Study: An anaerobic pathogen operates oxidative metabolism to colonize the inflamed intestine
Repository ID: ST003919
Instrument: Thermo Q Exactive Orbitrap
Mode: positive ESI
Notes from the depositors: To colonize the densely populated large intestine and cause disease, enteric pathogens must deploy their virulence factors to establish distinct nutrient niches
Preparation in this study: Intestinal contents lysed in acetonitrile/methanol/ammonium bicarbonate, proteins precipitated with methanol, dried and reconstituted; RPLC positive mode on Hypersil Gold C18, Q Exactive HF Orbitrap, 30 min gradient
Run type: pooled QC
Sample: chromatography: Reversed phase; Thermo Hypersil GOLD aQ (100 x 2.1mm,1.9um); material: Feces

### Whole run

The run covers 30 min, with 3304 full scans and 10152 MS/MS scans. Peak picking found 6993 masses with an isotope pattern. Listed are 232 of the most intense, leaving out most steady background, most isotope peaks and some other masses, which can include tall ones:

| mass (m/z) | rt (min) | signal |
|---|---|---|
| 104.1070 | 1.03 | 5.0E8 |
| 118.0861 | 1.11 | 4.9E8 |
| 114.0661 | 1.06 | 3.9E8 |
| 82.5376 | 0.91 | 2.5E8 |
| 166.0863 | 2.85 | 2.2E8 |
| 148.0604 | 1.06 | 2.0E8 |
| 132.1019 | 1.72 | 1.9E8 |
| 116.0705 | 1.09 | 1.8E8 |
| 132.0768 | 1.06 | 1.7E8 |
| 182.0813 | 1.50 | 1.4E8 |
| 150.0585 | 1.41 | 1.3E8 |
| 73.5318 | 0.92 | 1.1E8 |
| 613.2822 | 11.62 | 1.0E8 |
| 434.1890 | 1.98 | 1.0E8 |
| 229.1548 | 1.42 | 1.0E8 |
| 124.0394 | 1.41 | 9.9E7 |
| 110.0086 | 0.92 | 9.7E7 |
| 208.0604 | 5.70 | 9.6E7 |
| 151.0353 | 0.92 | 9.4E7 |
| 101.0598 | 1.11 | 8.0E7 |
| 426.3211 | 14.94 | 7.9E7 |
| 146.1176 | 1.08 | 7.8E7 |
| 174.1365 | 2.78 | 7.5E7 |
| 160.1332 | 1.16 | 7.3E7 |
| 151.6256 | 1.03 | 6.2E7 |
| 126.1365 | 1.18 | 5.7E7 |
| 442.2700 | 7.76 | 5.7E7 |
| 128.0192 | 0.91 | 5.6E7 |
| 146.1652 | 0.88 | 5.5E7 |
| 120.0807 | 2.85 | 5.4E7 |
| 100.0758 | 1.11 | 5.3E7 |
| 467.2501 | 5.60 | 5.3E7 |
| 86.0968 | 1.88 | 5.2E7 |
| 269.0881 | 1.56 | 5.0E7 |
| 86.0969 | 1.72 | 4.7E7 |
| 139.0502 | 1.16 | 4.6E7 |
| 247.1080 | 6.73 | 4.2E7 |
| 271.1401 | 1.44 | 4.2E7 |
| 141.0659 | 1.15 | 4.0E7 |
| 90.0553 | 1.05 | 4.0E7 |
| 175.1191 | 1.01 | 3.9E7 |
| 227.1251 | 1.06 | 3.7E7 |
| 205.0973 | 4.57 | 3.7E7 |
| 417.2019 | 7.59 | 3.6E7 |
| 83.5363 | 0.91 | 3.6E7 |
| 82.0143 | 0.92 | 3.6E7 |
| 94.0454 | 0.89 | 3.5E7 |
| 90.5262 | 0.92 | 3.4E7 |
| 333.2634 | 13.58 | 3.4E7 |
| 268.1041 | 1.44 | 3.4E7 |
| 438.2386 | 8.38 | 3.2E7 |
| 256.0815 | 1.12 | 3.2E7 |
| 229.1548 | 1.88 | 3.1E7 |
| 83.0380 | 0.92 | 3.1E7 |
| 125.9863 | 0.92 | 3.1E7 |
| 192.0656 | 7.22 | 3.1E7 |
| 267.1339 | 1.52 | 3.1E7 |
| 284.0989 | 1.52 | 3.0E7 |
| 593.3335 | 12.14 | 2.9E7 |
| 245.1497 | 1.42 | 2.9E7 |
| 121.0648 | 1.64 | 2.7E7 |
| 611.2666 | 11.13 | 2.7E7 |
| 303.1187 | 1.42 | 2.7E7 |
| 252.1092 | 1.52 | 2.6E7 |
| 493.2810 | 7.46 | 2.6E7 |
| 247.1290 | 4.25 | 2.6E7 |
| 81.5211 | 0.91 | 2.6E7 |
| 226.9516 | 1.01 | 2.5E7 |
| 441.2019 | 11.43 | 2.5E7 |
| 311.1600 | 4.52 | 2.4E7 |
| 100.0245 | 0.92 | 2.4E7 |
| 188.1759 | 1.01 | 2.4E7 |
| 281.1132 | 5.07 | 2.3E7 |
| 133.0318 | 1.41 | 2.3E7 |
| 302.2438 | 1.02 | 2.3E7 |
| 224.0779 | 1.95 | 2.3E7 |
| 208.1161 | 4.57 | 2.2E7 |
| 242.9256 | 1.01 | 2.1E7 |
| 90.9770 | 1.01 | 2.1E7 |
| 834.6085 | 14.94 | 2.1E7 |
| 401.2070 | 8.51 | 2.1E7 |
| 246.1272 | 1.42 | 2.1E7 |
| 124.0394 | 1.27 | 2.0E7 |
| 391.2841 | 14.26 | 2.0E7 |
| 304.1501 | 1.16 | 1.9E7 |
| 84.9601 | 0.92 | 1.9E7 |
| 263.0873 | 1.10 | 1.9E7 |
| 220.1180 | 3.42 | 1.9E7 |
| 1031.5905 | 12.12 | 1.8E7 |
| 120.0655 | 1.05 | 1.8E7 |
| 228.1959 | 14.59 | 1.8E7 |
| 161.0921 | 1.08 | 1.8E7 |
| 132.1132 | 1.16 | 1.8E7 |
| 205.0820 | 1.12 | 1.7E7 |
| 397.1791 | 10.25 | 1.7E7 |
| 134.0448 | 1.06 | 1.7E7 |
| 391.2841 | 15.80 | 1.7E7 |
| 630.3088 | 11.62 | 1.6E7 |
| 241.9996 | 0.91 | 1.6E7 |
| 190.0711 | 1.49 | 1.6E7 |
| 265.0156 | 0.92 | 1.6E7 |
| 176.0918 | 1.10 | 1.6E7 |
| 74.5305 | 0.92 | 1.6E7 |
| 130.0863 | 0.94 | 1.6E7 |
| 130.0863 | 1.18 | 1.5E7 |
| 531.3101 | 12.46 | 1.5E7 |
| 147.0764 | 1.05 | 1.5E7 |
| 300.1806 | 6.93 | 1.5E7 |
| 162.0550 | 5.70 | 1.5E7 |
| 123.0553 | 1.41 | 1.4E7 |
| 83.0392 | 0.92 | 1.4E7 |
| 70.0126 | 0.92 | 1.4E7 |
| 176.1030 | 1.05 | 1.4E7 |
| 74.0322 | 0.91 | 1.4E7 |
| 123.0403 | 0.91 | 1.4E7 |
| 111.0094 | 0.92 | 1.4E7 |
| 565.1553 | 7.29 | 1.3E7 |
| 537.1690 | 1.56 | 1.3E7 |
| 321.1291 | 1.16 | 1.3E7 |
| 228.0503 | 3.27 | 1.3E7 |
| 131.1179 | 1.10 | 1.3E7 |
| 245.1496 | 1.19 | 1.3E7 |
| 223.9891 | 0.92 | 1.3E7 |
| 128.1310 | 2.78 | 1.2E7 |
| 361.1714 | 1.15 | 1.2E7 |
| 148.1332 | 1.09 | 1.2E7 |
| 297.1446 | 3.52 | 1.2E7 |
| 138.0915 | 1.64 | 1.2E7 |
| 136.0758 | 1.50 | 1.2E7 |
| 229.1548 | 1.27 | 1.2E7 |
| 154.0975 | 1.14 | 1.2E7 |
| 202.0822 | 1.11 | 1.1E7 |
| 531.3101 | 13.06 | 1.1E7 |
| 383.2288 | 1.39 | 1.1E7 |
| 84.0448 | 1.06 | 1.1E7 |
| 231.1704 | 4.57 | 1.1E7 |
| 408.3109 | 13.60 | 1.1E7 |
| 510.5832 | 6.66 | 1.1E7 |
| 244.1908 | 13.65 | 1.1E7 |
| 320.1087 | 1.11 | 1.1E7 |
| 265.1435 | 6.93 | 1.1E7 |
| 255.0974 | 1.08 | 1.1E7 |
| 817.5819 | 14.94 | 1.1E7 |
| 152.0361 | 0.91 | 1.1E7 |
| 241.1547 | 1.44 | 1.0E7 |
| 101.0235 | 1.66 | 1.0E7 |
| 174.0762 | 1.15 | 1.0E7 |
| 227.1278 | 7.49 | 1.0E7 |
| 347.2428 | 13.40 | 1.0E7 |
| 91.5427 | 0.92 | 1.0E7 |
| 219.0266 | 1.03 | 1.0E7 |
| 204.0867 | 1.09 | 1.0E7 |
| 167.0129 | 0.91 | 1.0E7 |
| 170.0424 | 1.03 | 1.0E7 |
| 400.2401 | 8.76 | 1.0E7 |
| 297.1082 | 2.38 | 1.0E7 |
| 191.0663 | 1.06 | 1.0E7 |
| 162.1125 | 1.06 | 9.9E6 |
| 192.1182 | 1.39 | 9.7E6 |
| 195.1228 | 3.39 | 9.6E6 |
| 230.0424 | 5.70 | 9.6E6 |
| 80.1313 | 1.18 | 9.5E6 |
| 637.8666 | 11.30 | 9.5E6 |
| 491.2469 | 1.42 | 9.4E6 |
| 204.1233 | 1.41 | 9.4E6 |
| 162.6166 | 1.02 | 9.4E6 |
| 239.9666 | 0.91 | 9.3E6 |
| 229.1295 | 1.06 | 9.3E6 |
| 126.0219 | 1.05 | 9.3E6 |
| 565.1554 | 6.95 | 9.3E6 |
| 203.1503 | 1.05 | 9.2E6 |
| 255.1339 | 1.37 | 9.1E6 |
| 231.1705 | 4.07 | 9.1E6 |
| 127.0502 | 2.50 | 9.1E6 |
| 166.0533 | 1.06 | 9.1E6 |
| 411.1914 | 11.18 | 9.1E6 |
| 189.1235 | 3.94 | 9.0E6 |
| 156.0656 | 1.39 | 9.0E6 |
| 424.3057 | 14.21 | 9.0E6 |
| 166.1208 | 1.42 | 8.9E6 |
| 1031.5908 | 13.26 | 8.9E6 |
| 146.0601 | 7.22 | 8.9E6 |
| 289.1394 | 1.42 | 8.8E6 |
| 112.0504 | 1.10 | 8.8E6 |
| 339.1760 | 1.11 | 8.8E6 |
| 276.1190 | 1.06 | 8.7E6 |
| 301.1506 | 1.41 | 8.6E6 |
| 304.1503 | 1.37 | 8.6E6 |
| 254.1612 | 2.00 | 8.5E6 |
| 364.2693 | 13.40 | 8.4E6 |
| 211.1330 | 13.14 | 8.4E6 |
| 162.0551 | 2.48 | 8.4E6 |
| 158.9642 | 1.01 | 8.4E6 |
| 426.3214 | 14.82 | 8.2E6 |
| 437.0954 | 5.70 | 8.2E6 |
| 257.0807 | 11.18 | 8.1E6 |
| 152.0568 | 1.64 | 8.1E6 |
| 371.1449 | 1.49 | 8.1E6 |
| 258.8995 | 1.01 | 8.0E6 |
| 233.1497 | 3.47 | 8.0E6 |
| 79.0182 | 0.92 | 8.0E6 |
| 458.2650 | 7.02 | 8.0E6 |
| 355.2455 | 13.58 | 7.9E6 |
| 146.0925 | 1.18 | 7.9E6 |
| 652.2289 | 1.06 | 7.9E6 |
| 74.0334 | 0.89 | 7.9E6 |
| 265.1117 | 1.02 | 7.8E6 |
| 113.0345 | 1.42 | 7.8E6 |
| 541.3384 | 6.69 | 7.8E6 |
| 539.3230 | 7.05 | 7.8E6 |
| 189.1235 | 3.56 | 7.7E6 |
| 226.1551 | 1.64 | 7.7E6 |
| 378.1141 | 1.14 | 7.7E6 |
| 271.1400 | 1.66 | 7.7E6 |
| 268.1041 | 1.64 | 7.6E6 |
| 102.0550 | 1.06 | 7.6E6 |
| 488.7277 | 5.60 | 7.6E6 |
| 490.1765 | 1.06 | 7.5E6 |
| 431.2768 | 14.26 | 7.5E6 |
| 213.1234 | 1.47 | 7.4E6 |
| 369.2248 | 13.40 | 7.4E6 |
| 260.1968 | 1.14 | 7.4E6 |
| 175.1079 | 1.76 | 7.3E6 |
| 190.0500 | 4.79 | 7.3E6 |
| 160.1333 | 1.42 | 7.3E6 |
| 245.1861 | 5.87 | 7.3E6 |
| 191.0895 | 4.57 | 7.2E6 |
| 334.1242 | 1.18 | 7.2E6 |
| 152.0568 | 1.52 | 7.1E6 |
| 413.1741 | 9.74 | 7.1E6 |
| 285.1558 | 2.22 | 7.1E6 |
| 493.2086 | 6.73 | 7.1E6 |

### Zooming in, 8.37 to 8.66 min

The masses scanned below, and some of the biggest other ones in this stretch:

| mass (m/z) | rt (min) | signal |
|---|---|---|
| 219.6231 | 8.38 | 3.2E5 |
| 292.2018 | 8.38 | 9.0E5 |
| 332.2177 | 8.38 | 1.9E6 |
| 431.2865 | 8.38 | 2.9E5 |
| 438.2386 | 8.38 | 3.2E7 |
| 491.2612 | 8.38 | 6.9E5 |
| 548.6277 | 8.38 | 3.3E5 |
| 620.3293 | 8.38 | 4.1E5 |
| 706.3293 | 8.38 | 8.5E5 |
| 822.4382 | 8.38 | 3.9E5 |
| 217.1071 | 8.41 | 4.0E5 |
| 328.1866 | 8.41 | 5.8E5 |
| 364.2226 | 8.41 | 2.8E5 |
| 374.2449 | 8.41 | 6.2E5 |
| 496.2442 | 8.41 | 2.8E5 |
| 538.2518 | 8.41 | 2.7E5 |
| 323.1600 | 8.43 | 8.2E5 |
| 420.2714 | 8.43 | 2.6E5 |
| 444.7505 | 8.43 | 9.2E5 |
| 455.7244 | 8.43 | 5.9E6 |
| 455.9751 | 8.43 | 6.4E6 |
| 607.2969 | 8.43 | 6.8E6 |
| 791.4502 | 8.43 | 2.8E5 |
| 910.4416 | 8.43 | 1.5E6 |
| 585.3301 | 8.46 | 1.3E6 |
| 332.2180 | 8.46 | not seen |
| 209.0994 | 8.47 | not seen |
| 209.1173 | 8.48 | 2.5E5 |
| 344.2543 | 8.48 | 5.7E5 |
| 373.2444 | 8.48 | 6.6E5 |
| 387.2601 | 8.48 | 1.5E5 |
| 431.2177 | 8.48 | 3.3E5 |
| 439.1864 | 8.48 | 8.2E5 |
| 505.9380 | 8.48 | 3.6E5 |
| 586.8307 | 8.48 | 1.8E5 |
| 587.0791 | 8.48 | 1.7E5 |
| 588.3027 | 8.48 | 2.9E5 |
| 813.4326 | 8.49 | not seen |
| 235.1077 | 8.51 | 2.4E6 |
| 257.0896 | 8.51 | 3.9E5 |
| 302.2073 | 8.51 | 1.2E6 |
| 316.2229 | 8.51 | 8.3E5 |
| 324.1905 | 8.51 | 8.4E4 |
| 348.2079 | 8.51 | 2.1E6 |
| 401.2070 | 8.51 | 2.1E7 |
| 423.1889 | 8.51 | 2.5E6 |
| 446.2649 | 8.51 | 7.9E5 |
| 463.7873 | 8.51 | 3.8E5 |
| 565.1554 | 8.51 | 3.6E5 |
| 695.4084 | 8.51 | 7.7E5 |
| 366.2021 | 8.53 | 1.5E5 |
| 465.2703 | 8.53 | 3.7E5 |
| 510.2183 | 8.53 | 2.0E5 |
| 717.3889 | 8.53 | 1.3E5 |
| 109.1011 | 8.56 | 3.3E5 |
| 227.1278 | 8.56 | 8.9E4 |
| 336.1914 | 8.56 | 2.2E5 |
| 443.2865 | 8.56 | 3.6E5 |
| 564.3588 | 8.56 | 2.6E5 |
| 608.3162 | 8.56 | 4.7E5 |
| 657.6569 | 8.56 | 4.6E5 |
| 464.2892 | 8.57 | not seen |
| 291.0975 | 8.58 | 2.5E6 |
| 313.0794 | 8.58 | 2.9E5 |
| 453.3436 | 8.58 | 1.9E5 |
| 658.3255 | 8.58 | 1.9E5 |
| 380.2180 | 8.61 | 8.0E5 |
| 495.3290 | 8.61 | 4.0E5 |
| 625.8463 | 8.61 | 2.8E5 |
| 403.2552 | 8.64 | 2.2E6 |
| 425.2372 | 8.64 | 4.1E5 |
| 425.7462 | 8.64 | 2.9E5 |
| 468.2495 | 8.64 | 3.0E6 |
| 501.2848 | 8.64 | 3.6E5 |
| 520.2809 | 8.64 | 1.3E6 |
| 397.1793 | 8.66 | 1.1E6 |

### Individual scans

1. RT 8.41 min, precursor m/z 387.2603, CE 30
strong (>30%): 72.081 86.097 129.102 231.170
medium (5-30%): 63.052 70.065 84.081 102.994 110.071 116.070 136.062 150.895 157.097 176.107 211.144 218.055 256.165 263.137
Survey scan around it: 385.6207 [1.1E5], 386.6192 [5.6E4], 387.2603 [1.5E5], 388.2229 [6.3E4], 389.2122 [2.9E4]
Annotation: C18H35N4O5+; most likely C18H34N4O5 as [M+H]+. No structure assigned. Likely class: Polypeptides.
Annotated peaks: 70.065 = C4H8N+; 72.081 = C4H10N+; 84.081 = C5H10N+; 86.097 = C5H12N+; 110.071 = C5H8N3+; 116.070 = C5H10NO2+; 129.102 = C6H13N2O+; 157.097 = C7H13N2O2+; 176.107 = C11H14NO+; 211.144 = C11H19N2O2+; 231.170 = C11H23N2O3+; 256.165 = C12H22N3O3+
Possible structures for C18H34N4O5 [M+H]+ (probability): CCC(C)C(NC(=O)C(NC(=O)C(NC(=O)CN)C(C)C)C(C)C)C(=O)O (in silico) 8%; CC(C)CC(NC(=O)C(NC(=O)C(NC(=O)CN)C(C)C)C(C)C)C(=O)O (in silico) 3%; none of these 89%

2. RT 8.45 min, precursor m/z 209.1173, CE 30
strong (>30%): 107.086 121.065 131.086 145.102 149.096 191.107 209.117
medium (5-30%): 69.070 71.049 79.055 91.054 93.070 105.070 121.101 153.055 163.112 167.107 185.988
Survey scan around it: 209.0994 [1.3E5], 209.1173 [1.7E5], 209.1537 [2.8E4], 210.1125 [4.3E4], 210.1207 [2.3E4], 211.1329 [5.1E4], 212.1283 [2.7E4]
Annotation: Tentatively 12-hydroxyjasmonic acid, O=C(O)CC1CCC(=O)C1CC=CCCO or a related isomer (C12H18O4, [M+H-H2O]+).
Annotated peaks: 69.070 = C5H9+; 71.049 = C4H7O+; 79.055 = C6H7+; 91.054 = C7H7+; 93.070 = C7H9+; 105.070 = C8H9+; 107.086 = C8H11+; 121.065 = C8H9O+ (C4H8O2 lost); 121.101 = C9H13+ (C3H4O3 lost); 131.086 = C10H11+ (C2H6O3 lost); 145.102 = C11H13+ (CH2O2 + H2O lost); 149.096 = C10H13O+ (C2H4O2 lost); 153.055 = C8H9O3+ (C4H8 lost); 163.112 = C11H15O+ (CH2O2 lost); 167.107 = C10H15O2+ (C2H2O lost); 191.107 = C12H15O2+ (H2O lost); 209.117 = C12H17O3+ (precursor)
Possible structures for C12H18O4 [M+H-H2O]+ (probability): 12-hydroxyjasmonic acid, O=C(O)CC1CCC(=O)C1CC=CCCO 11%; 4'-hydroxyjasmonic acid, CC(O)C=CCC1C(=O)CCC1CC(=O)O 6%; none of these 83%

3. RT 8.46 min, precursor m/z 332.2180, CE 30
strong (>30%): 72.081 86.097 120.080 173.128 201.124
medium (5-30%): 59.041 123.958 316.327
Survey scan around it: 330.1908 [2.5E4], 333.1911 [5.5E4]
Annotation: The ion is C15H30N3O5+.
Annotated peaks: 72.081 = C4H10N+; 86.097 = C5H12N+; 120.080 = C8H10N+; 173.128 = C8H17N2O2+; 201.124 = C9H17N2O3+
Possible structures for C15H29N3O5 [M+H]+ (probability): Ser-Ile-Ile, CCC(C)C(NC(=O)C(NC(=O)C(N)CO)C(C)CC)C(=O)O 20%; Ser-Leu-Leu, CC(C)CC(NC(=O)C(CC(C)C)NC(=O)C(N)CO)C(=O)O 13%; Ser-Ile-Leu, CCC(C)C(NC(=O)C(N)CO)C(=O)NC(CC(C)C)C(=O)O 10%; Thr-Val-Leu, CC(C)CC(NC(=O)C(NC(=O)C(N)C(C)O)C(C)C)C(=O)O 9%; Leu-Val-Thr, CC(C)CC(N)C(=O)NC(C(=O)NC(C(=O)O)C(C)O)C(C)C 7%; none of these 41%

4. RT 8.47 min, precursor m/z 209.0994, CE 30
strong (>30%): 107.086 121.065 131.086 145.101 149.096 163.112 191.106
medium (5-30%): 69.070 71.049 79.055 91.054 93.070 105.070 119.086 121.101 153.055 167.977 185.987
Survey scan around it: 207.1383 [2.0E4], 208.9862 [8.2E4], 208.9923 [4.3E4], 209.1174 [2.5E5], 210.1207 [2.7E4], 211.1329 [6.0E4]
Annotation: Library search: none. No formula scored well. By mass alone: 163.112 C11H15O+, 149.096 C10H13O+, 145.101 C11H13+, 131.086 C10H11+, 121.101 C9H13+, 121.065 C8H9O+, 119.086 C9H11+, 107.086 C8H11+, 105.070 C8H9+, 93.070 C7H9+, 91.054 C7H7+, 79.055 C6H7+, 71.049 C4H7O+, 69.070 C5H9+.

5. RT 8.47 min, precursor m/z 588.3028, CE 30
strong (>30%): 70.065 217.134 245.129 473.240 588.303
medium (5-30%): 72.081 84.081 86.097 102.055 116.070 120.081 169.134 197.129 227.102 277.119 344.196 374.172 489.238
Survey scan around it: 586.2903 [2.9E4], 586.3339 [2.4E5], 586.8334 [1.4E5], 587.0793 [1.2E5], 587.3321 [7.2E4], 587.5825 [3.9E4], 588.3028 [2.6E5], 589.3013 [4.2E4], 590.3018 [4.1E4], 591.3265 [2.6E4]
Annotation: C29H42N5O8+; most likely C29H41N5O8 as [M+H]+. No structure assigned.
Annotated peaks: 70.065 = C4H8N+; 72.081 = C4H10N+; 84.081 = C5H10N+; 86.097 = C5H12N+; 102.055 = C4H8NO2+; 116.070 = C5H10NO2+; 120.081 = C8H10N+; 169.134 = C9H17N2O+; 197.129 = C10H17N2O2+; 217.134 = C13H17N2O+; 227.102 = C10H15N2O4+; 245.129 = C14H17N2O2+; 277.119 = C14H17N2O4+; 374.172 = C19H24N3O5+; 473.240 = C24H33N4O6+; 588.303 = C29H42N5O8+ (precursor)
Possible structures for C29H41N5O8 [M+H]+ (probability): CC(C)C(N)C(=O)N1CCCC1C(=O)NC(Cc1ccccc1)C(=O)NC(CCC(=O)O)C(=O)N1CCCC1C(=O)O (in silico) 21%; none of these 79%

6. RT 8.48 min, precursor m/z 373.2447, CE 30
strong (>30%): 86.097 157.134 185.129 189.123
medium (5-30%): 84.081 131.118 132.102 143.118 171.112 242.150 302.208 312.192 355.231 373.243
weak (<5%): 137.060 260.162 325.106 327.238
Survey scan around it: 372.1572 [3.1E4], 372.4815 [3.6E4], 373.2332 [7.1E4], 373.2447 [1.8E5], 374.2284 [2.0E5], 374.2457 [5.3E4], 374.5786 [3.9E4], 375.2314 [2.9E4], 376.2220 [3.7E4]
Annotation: C17H33N4O5+; most likely C17H32N4O5 as [M+H]+. No structure assigned. Likely class: Polypeptides.
Annotated peaks: 84.081 = C5H10N+; 86.097 = C5H12N+; 131.118 = C6H15N2O+; 132.102 = C6H14NO2+; 137.060 = C8H9O2+; 143.118 = C7H15N2O+; 157.134 = C8H17N2O+; 171.112 = C8H15N2O2+; 185.129 = C9H17N2O2+; 189.123 = C8H17N2O3+; 242.150 = C11H20N3O3+; 302.208 = C14H28N3O4+ (C3H5NO lost); 312.192 = C15H26N3O4+ (C2H7NO lost); 373.243 = C17H33N4O5+ (precursor)

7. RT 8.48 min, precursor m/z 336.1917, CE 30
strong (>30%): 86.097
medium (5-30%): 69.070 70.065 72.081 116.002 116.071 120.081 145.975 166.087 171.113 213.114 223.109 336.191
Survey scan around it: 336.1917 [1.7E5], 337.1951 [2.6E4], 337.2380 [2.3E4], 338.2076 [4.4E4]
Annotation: Tentatively Ile-Gly-Phe, CCC(C)C(N)C(=O)NCC(=O)NC(Cc1ccccc1)C(=O)O or a related isomer (C17H25N3O4, [M+H]+). Likely class: Polypeptides.
Annotated peaks: 69.070 = C5H9+; 70.065 = C4H8N+; 72.081 = C4H10N+; 86.097 = C5H12N+; 116.071 = C5H10NO2+; 120.081 = C8H10N+; 166.087 = C9H12NO2+; 171.113 = C8H15N2O2+; 336.191 = C17H26N3O4+ (precursor)

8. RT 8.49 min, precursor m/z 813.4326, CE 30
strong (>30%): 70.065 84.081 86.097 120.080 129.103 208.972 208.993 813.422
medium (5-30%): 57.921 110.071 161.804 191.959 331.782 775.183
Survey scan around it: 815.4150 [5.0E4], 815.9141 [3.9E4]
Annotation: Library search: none. No formula scored well. By mass alone: 129.103 C6H13N2O+, 110.071 C5H8N3+, 86.097 C5H12N+, 84.081 C5H10N+, 70.065 C4H8N+.

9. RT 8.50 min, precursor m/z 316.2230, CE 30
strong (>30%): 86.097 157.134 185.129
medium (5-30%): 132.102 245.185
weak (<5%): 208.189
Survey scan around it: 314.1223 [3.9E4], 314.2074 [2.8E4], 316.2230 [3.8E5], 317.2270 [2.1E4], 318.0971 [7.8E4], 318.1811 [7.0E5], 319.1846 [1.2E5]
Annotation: C15H30N3O4+; most likely C15H29N3O4 as [M+H]+. No structure assigned.
Annotated peaks: 86.097 = C5H12N+; 132.102 = C6H14NO2+; 157.134 = C8H17N2O+; 185.129 = C9H17N2O2+; 245.185 = C12H25N2O3+ (C3H5NO lost)
Possible structures for C15H29N3O4 [M+H]+ (probability): Ala-Ile-Ile, CCC(C)C(NC(=O)C(NC(=O)C(C)N)C(C)CC)C(=O)O 8%; Ala-Ile-Leu, CCC(C)C(NC(=O)C(C)N)C(=O)NC(CC(C)C)C(=O)O 6%; Ala-Leu-Ile, CCC(C)C(NC(=O)C(CC(C)C)NC(=O)C(C)N)C(=O)O 5%; Ala-Leu-Leu, CC(C)CC(NC(=O)C(CC(C)C)NC(=O)C(C)N)C(=O)O 3%; none of these 78%

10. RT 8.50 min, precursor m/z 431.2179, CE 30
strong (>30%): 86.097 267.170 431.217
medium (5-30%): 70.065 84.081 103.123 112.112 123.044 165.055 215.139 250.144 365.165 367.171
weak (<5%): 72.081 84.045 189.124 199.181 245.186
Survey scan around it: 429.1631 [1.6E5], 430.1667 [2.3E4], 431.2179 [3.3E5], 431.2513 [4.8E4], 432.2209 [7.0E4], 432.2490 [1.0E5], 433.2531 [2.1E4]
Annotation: C23H31N2O6+; most likely C23H30N2O6 as [M+H]+. No structure assigned. Likely class: Phenols.
Annotated peaks: 70.065 = C4H8N+; 72.081 = C4H10N+; 84.081 = C5H10N+; 86.097 = C5H12N+; 103.123 = C5H15N2+; 112.112 = C7H14N+; 123.044 = C7H7O2+; 165.055 = C9H9O3+; 189.124 = C8H17N2O3+; 215.139 = C10H19N2O3+; 250.144 = C14H20NO3+; 267.170 = C14H23N2O3+; 431.217 = C23H31N2O6+ (precursor)
Possible structures for C23H30N2O6 [M+H]+ (probability): O=C(CCc1ccc(O)c(O)c1)NCCCCCNC(=O)CCc1ccc(O)c(O)c1 (in silico) 20%; none of these 80%

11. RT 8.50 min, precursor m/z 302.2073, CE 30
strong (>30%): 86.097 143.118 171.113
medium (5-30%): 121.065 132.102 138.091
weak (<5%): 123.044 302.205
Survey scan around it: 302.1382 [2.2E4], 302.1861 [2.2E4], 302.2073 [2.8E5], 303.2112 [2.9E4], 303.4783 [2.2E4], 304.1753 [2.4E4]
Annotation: C14H28N3O4+; most likely C14H27N3O4 as [M+H]+. No structure assigned.
Annotated peaks: 86.097 = C5H12N+; 121.065 = C8H9O+; 132.102 = C6H14NO2+; 138.091 = C8H12NO+; 143.118 = C7H15N2O+; 171.113 = C8H15N2O2+; 302.205 = C14H28N3O4+ (precursor)
Possible structures for C14H27N3O4 [M+H]+ (probability): Gly-Ile-Ile, CCC(C)C(NC(=O)C(NC(=O)CN)C(C)CC)C(=O)O 17%; Gly-Leu-Ile, CCC(C)C(NC(=O)C(CC(C)C)NC(=O)CN)C(=O)O 5%; Gly-Ile-Leu, CCC(C)C(NC(=O)CN)C(=O)NC(CC(C)C)C(=O)O 4%; none of these 74%

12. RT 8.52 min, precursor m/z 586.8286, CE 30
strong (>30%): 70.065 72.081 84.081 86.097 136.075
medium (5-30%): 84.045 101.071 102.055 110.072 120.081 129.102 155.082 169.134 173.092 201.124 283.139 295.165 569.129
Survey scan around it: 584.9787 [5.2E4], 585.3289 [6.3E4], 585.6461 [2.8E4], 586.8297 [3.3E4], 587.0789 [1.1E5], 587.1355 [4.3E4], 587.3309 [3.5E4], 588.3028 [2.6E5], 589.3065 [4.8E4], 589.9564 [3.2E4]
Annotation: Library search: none. No formula scored well. By mass alone: 173.092 C7H13N2O3+, 136.075 C8H10NO+, 129.102 C6H13N2O+, 120.081 C8H10N+, 110.072 C5H8N3+, 102.055 C4H8NO2+, 101.071 C4H9N2O+, 86.097 C5H12N+, 84.081 C5H10N+, 84.045 C4H6NO+, 72.081 C4H10N+, 70.065 C4H8N+. The spectrum may be mixed.

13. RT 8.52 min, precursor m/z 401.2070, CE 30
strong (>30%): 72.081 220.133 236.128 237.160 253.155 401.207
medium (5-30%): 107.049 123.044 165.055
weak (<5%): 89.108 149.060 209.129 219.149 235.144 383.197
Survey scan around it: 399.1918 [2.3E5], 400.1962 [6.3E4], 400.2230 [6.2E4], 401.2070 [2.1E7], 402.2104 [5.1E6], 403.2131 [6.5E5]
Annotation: The ion is C22H29N2O5+. Likely class: Phenols.
Annotated peaks: 72.081 = C4H10N+; 107.049 = C7H7O+; 123.044 = C7H7O2+; 149.060 = C9H9O2+; 165.055 = C9H9O3+; 219.149 = C13H19N2O+; 220.133 = C13H18NO2+; 235.144 = C13H19N2O2+; 236.128 = C13H18NO3+; 237.160 = C13H21N2O2+; 253.155 = C13H21N2O3+; 401.207 = C22H29N2O5+ (precursor)

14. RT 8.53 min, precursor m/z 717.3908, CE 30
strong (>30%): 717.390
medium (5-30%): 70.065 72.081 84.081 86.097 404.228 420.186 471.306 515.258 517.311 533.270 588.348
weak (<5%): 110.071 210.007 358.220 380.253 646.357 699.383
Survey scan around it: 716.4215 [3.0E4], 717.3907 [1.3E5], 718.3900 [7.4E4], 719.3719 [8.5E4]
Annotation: Ion formula probably C32H54N8NaO9+.
Annotated peaks: 70.065 = C4H8N+; 72.081 = C4H10N+; 84.081 = C5H10N+; 86.097 = C5H12N+; 110.071 = C5H8N3+; 420.186 = C17H27N5NaO6+; 588.348 = C27H47N7NaO6+; 646.357 = C31H48N7O8+; 717.390 = C32H54N8NaO9+ (precursor)

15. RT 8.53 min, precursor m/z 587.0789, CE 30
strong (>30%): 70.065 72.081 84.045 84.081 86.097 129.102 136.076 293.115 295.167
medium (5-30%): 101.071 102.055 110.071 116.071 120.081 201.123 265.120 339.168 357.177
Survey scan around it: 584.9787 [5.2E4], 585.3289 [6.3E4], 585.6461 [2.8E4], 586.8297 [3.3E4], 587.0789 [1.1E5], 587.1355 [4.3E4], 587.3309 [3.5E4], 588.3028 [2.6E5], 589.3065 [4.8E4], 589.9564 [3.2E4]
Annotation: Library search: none. No formula scored well. By mass alone: 136.076 C8H10NO+, 129.102 C6H13N2O+, 120.081 C8H10N+, 116.071 C5H10NO2+, 110.071 C5H8N3+, 102.055 C4H8NO2+, 101.071 C4H9N2O+, 86.097 C5H12N+, 84.081 C5H10N+, 72.081 C4H10N+, 70.065 C4H8N+.

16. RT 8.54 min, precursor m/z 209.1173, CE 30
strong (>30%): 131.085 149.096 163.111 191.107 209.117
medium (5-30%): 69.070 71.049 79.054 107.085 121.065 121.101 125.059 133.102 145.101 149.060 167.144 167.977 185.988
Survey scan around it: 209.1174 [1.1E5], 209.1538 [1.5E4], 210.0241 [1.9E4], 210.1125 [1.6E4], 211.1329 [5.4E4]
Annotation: The ion is C12H17O3+.
Annotated peaks: 69.070 = C5H9+; 71.049 = C4H7O+; 79.054 = C6H7+; 107.085 = C8H11+; 121.065 = C8H9O+ (C4H8O2 lost); 121.101 = C9H13+ (C3H4O3 lost); 125.059 = C7H9O2+ (C5H8O lost); 131.085 = C10H11+ (C2H6O3 lost); 133.102 = C10H13+ (C2H4O3 lost); 145.101 = C11H13+ (CH2O2 + H2O lost); 149.060 = C9H9O2+ (C3H8O lost); 149.096 = C10H13O+ (C2H4O2 lost); 163.111 = C11H15O+ (CH2O2 lost); 191.107 = C12H15O2+ (H2O lost); 209.117 = C12H17O3+ (precursor)

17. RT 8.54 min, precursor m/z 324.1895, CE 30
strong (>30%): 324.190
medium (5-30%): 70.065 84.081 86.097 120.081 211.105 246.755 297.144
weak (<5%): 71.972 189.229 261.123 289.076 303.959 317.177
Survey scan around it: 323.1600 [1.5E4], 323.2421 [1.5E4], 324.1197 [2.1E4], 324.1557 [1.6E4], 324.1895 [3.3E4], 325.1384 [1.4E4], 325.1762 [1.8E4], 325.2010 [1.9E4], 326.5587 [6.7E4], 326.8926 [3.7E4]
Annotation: C14H27N3NaO4+; most likely C14H27N3O4 as [M+Na]+. No structure assigned. This ion alone may not settle the call. The spectrum may be mixed.
Annotated peaks: 70.065 = C4H8N+; 84.081 = C5H10N+; 86.097 = C5H12N+; 120.081 = C8H10N+; 211.105 = C8H16N2NaO3+; 324.190 = C14H27N3NaO4+ (precursor)

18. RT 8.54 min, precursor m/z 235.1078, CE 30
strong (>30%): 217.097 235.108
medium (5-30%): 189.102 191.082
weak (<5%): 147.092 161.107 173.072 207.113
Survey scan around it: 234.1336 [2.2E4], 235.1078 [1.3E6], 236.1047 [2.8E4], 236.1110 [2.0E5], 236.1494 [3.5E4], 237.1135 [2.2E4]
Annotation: The ion is C12H15N2O3+.
Annotated peaks: 147.092 = C9H11N2+ (C3H4O3 lost); 189.102 = C11H13N2O+ (CH2O2 lost); 191.082 = C10H11N2O2+ (C2H4O lost); 217.097 = C12H13N2O2+ (H2O lost); 235.108 = C12H15N2O3+ (precursor)

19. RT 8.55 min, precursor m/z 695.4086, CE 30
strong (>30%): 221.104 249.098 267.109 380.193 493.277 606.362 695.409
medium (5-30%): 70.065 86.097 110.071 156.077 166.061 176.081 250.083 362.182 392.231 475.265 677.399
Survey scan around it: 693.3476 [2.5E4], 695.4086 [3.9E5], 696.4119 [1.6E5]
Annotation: C32H55N8O9+; most likely C32H54N8O9 as [M+H]+. No structure assigned. Likely class: Polypeptides.
Annotated peaks: 70.065 = C4H8N+; 86.097 = C5H12N+; 110.071 = C5H8N3+; 156.077 = C6H10N3O2+; 166.061 = C7H8N3O2+; 176.081 = C9H10N3O+; 221.104 = C10H13N4O2+; 249.098 = C11H13N4O3+; 267.109 = C11H15N4O4+; 493.277 = C23H37N6O6+; 606.362 = C29H48N7O7+ (C3H7NO2 lost); 677.399 = C32H53N8O8+ (H2O lost); 695.409 = C32H55N8O9+ (precursor)

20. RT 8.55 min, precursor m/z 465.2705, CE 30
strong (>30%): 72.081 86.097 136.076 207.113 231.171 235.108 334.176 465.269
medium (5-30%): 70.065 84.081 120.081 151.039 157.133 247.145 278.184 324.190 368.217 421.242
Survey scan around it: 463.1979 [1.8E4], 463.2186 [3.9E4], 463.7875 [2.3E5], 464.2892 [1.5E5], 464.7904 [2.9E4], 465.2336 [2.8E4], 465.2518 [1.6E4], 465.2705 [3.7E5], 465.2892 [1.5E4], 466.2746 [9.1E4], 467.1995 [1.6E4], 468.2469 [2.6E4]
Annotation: C23H37N4O6+; most likely C23H36N4O6 as [M+H]+. No structure assigned.
Annotated peaks: 70.065 = C4H8N+; 72.081 = C4H10N+; 84.081 = C5H10N+; 86.097 = C5H12N+; 120.081 = C8H10N+; 136.076 = C8H10NO+; 151.039 = C8H7O3+; 157.133 = C8H17N2O+; 207.113 = C11H15N2O2+; 231.171 = C11H23N2O3+; 235.108 = C12H15N2O3+; 247.145 = C14H19N2O2+; 334.176 = C17H24N3O4+; 465.269 = C23H37N4O6+ (precursor)

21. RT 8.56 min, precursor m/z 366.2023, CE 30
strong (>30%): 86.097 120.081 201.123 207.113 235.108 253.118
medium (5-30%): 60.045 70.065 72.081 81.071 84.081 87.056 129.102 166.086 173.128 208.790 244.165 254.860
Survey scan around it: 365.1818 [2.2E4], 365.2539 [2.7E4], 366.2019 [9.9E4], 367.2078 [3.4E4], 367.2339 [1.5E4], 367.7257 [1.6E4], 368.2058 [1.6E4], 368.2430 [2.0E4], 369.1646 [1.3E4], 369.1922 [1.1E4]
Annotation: Tentatively Leu-Ser-Phe, CC(C)CC(N)C(=O)NC(CO)C(=O)NC(Cc1ccccc1)C(=O)O or a related isomer (C18H27N3O5, [M+H]+). Likely class: Polypeptides.
Annotated peaks: 60.045 = C2H6NO+; 70.065 = C4H8N+; 72.081 = C4H10N+; 84.081 = C5H10N+; 86.097 = C5H12N+; 87.056 = C3H7N2O+; 120.081 = C8H10N+; 129.102 = C6H13N2O+; 166.086 = C9H12NO2+; 173.128 = C8H17N2O2+; 201.123 = C9H17N2O3+; 207.113 = C11H15N2O2+; 235.108 = C12H15N2O3+; 253.118 = C12H17N2O4+

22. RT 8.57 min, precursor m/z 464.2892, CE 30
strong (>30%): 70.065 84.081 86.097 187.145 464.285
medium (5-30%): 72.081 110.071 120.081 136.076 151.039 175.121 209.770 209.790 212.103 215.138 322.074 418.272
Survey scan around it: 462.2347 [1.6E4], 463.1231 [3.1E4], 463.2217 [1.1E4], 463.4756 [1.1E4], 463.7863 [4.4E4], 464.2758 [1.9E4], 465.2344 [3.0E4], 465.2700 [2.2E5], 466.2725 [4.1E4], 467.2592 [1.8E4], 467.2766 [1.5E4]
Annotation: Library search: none. No formula scored well. By mass alone: 136.076 C8H10NO+, 120.081 C8H10N+, 110.071 C5H8N3+, 86.097 C5H12N+, 84.081 C5H10N+, 72.081 C4H10N+, 70.065 C4H8N+.

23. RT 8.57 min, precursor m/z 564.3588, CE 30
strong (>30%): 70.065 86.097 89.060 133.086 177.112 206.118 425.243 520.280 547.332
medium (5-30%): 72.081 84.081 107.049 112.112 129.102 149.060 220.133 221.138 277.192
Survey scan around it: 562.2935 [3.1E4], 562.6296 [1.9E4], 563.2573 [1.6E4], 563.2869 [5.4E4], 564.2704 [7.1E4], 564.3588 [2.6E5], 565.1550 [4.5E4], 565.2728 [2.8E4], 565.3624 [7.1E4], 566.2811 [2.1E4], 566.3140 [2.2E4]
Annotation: Ion formula probably C24H54NO13+. Likely class: Organooxygen compounds.
Annotated peaks: 89.060 = C4H9O2+; 107.049 = C7H7O+; 133.086 = C6H13O3+; 149.060 = C9H9O2+; 177.112 = C8H17O4+; 206.118 = C12H16NO2+; 220.133 = C13H18NO2+; 221.138 = C10H21O5+; 547.332 = C24H51O13+ (NH3 lost)

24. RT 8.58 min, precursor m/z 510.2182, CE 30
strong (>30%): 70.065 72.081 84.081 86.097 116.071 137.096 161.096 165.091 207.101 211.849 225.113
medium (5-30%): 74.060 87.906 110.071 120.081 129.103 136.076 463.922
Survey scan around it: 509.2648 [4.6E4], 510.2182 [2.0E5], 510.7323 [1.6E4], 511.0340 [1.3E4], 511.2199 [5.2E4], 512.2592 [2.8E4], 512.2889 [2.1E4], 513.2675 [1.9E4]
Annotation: The ion is C21H36NO13+.
Annotated peaks: 137.096 = C9H13O+; 161.096 = C11H13O+; 165.091 = C10H13O2+; 207.101 = C12H15O3+

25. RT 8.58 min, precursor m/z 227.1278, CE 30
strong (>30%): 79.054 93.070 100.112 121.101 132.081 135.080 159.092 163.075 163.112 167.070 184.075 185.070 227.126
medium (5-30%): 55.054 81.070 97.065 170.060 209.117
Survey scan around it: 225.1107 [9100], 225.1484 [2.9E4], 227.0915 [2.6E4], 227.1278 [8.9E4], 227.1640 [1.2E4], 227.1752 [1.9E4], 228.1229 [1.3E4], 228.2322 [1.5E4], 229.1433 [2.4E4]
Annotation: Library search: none. No formula scored well. Neutral losses: H2O to 209.117, CH2O2 + H2O to 163.112, C6H10O4 to 81.070. By mass alone: 163.112 C11H15O+, 159.092 C10H11N2+, 135.080 C9H11O+, 132.081 C9H10N+, 121.101 C9H13+, 97.065 C6H9O+, 93.070 C7H9+, 81.070 C6H9+, 79.054 C6H7+, 55.054 C4H7+.

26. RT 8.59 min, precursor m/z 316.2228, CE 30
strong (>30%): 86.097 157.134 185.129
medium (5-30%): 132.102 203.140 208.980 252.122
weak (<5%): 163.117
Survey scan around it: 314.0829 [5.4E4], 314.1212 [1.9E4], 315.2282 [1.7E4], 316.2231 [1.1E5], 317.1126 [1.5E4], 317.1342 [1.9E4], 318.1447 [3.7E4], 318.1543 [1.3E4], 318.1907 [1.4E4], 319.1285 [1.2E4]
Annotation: C15H30N3O4+; most likely C15H29N3O4 as [M+H]+. No structure assigned.
Annotated peaks: 86.097 = C5H12N+; 132.102 = C6H14NO2+; 157.134 = C8H17N2O+; 185.129 = C9H17N2O2+
Possible structures for C15H29N3O4 [M+H]+ (probability): Leu-Ala-Leu, CC(C)CC(N)C(=O)NC(C)C(=O)NC(CC(C)C)C(=O)O 13%; none of these 87%

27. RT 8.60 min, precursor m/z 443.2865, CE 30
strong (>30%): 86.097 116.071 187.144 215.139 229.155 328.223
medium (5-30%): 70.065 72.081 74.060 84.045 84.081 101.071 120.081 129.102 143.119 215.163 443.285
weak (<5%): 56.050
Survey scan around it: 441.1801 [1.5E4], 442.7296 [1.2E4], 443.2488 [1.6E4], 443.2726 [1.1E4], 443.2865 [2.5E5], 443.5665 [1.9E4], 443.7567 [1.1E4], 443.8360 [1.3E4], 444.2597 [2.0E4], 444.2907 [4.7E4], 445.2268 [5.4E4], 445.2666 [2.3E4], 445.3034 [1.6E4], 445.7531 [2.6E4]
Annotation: C21H39N4O6+; most likely C21H38N4O6 as [M+H]+. No structure assigned.
Annotated peaks: 56.050 = C3H6N+; 70.065 = C4H8N+; 72.081 = C4H10N+; 74.060 = C3H8NO+; 84.045 = C4H6NO+; 84.081 = C5H10N+; 86.097 = C5H12N+; 101.071 = C4H9N2O+; 116.071 = C5H10NO2+; 120.081 = C8H10N+; 129.102 = C6H13N2O+; 143.119 = C7H15N2O+; 187.144 = C9H19N2O2+; 215.139 = C10H19N2O3+; 229.155 = C11H21N2O3+; 328.223 = C16H30N3O4+; 443.285 = C21H39N4O6+ (precursor)
Possible structures for C21H38N4O6 [M+H]+ (probability): CCC(C)C(NC(=O)C(N)C(C)O)C(=O)NC(C(=O)N1CCCC1C(=O)O)C(C)CC (in silico) 7%; CCC(C)C(NC(=O)C(N)C(C)O)C(=O)NC(CC(C)C)C(=O)N1CCCC1C(=O)O (in silico) 4%; none of these 89%

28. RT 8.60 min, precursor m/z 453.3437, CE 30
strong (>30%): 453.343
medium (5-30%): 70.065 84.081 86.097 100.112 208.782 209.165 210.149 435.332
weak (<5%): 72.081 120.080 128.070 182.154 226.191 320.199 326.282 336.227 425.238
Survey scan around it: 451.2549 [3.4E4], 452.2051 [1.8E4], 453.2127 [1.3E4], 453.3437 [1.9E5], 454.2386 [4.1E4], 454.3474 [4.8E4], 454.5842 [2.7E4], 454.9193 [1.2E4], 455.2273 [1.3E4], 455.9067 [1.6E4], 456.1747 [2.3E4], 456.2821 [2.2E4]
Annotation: Ion formula probably C24H45N4O4+.
Annotated peaks: 70.065 = C4H8N+; 72.081 = C4H10N+; 84.081 = C5H10N+; 86.097 = C5H12N+; 100.112 = C6H14N+; 120.080 = C8H10N+; 128.070 = C6H10NO2+; 182.154 = C11H20NO+; 209.165 = C12H21N2O+; 210.149 = C12H20NO2+; 226.191 = C12H24N3O+; 320.199 = C19H28O4+•; 336.227 = C18H30N3O3+; 435.332 = C24H43N4O3+ (H2O lost); 453.343 = C24H45N4O4+ (precursor)

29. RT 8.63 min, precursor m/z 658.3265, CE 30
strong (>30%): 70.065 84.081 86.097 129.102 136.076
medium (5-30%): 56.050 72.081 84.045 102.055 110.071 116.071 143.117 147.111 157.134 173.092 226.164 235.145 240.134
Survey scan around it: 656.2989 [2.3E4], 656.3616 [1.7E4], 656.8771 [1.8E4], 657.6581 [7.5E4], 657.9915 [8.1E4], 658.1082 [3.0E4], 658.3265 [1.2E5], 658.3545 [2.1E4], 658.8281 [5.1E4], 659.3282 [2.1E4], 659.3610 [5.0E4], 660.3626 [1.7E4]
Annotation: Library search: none. No formula scored well. By mass alone: 173.092 C7H13N2O3+, 157.134 C8H17N2O+, 136.076 C8H10NO+, 129.102 C6H13N2O+, 116.071 C5H10NO2+, 110.071 C5H8N3+, 102.055 C4H8NO2+, 86.097 C5H12N+, 84.081 C5H10N+, 84.045 C4H6NO+, 72.081 C4H10N+, 70.065 C4H8N+, 56.050 C3H6N+. The spectrum may be mixed.

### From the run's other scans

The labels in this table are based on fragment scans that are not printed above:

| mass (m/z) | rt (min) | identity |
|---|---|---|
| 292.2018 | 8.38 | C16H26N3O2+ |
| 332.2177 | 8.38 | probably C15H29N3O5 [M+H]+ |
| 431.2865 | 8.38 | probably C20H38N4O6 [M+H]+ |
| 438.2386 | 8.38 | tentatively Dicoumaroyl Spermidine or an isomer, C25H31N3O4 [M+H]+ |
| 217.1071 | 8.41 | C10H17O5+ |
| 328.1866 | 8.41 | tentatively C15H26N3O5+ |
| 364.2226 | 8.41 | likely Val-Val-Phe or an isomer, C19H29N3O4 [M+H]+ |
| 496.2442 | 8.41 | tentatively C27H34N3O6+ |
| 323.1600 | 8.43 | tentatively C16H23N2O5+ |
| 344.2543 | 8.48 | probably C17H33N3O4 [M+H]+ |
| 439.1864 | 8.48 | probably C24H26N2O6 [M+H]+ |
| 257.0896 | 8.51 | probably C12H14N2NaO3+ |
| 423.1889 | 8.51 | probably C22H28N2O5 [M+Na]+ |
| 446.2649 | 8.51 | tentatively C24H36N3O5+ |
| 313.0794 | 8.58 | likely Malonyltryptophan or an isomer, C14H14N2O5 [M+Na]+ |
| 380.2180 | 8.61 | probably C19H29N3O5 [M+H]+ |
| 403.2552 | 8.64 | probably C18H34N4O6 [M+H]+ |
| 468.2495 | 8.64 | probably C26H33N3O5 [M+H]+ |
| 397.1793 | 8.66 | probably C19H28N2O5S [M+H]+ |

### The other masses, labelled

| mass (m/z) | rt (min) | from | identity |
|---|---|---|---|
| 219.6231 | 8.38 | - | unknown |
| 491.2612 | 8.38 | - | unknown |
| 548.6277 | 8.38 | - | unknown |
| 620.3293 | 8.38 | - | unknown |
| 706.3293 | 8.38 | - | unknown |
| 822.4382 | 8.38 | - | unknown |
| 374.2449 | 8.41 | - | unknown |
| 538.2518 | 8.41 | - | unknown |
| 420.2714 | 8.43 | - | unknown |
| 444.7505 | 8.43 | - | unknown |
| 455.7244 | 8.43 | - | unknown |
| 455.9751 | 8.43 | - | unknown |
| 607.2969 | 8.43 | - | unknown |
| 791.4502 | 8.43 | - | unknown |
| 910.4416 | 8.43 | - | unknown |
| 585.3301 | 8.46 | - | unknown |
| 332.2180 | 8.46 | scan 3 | C15H30N3O5+ (not in the survey scan, so doubtful) |
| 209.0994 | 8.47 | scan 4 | unknown |
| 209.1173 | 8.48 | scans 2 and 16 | tentatively 12-hydroxyjasmonic acid or an isomer, C12H18O4 [M+H-H2O]+ |
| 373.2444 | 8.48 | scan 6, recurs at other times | probably C17H32N4O5 [M+H]+ (perhaps background, or a peak's tail) |
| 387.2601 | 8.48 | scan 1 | probably C18H34N4O5 [M+H]+ |
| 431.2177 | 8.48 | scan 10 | probably C23H30N2O6 [M+H]+ |
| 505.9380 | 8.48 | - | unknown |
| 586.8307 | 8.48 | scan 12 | unknown |
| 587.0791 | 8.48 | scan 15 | unknown |
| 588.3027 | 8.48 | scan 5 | probably C29H41N5O8 [M+H]+ |
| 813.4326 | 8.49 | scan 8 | unknown |
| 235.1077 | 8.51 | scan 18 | C12H15N2O3+ |
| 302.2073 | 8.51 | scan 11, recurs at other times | probably C14H27N3O4 [M+H]+ (perhaps background, or a peak's tail) |
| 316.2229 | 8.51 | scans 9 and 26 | probably C15H29N3O4 [M+H]+ |
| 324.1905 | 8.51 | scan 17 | probably C14H27N3O4 [M+Na]+ (the spectrum may be mixed) |
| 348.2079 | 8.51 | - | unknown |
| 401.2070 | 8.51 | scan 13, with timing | probably [M+H]+ of the molecule that gives 423.1889 (C22H28N2O5) |
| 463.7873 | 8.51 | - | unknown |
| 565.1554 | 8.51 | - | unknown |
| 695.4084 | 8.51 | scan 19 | probably C32H54N8O9 [M+H]+ |
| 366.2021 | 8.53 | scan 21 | tentatively Leu-Ser-Phe or an isomer, C18H27N3O5 [M+H]+ |
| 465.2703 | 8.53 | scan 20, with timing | probably C23H36N4O6 [M+H]+, though it may just be [M+Na]+ of the molecule that gives 443.2865 (C21H38N4O6) |
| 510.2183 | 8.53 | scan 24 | C21H36NO13+ |
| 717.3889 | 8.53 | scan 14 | tentatively C32H54N8NaO9+ |
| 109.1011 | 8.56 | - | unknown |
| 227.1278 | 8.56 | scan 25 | unknown |
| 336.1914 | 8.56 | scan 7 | tentatively Ile-Gly-Phe or an isomer, C17H25N3O4 [M+H]+ |
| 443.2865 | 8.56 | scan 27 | probably C21H38N4O6 [M+H]+ |
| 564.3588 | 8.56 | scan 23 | tentatively C24H54NO13+ |
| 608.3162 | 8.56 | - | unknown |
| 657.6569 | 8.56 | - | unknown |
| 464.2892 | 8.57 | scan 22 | unknown |
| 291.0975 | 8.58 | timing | probably [M+H]+ of the molecule that gives 313.0794 (likely Malonyltryptophan or an isomer) |
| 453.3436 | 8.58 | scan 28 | tentatively C24H45N4O4+ |
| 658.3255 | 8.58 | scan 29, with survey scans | probably an isotope peak of 657.6569 |
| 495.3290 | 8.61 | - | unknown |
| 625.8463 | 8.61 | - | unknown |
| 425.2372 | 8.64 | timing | probably [M+Na]+ of the molecule that gives 403.2552 (C18H34N4O6) |
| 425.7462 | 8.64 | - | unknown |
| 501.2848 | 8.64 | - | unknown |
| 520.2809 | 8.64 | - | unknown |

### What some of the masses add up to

- At 8.51 min, 2 masses probably come from one molecule, C22H28N2O5: 423.1889 [M+Na]+ and 401.2070 [M+H]+.
- At 8.58 min, 2 masses probably come from one molecule, likely Malonyltryptophan or an isomer (C14H14N2O5): 313.0794 [M+Na]+ and 291.0975 [M+H]+.
- At 8.64 min, 2 masses probably come from one molecule, C18H34N4O6: 403.2552 [M+H]+ and 425.2372 [M+Na]+.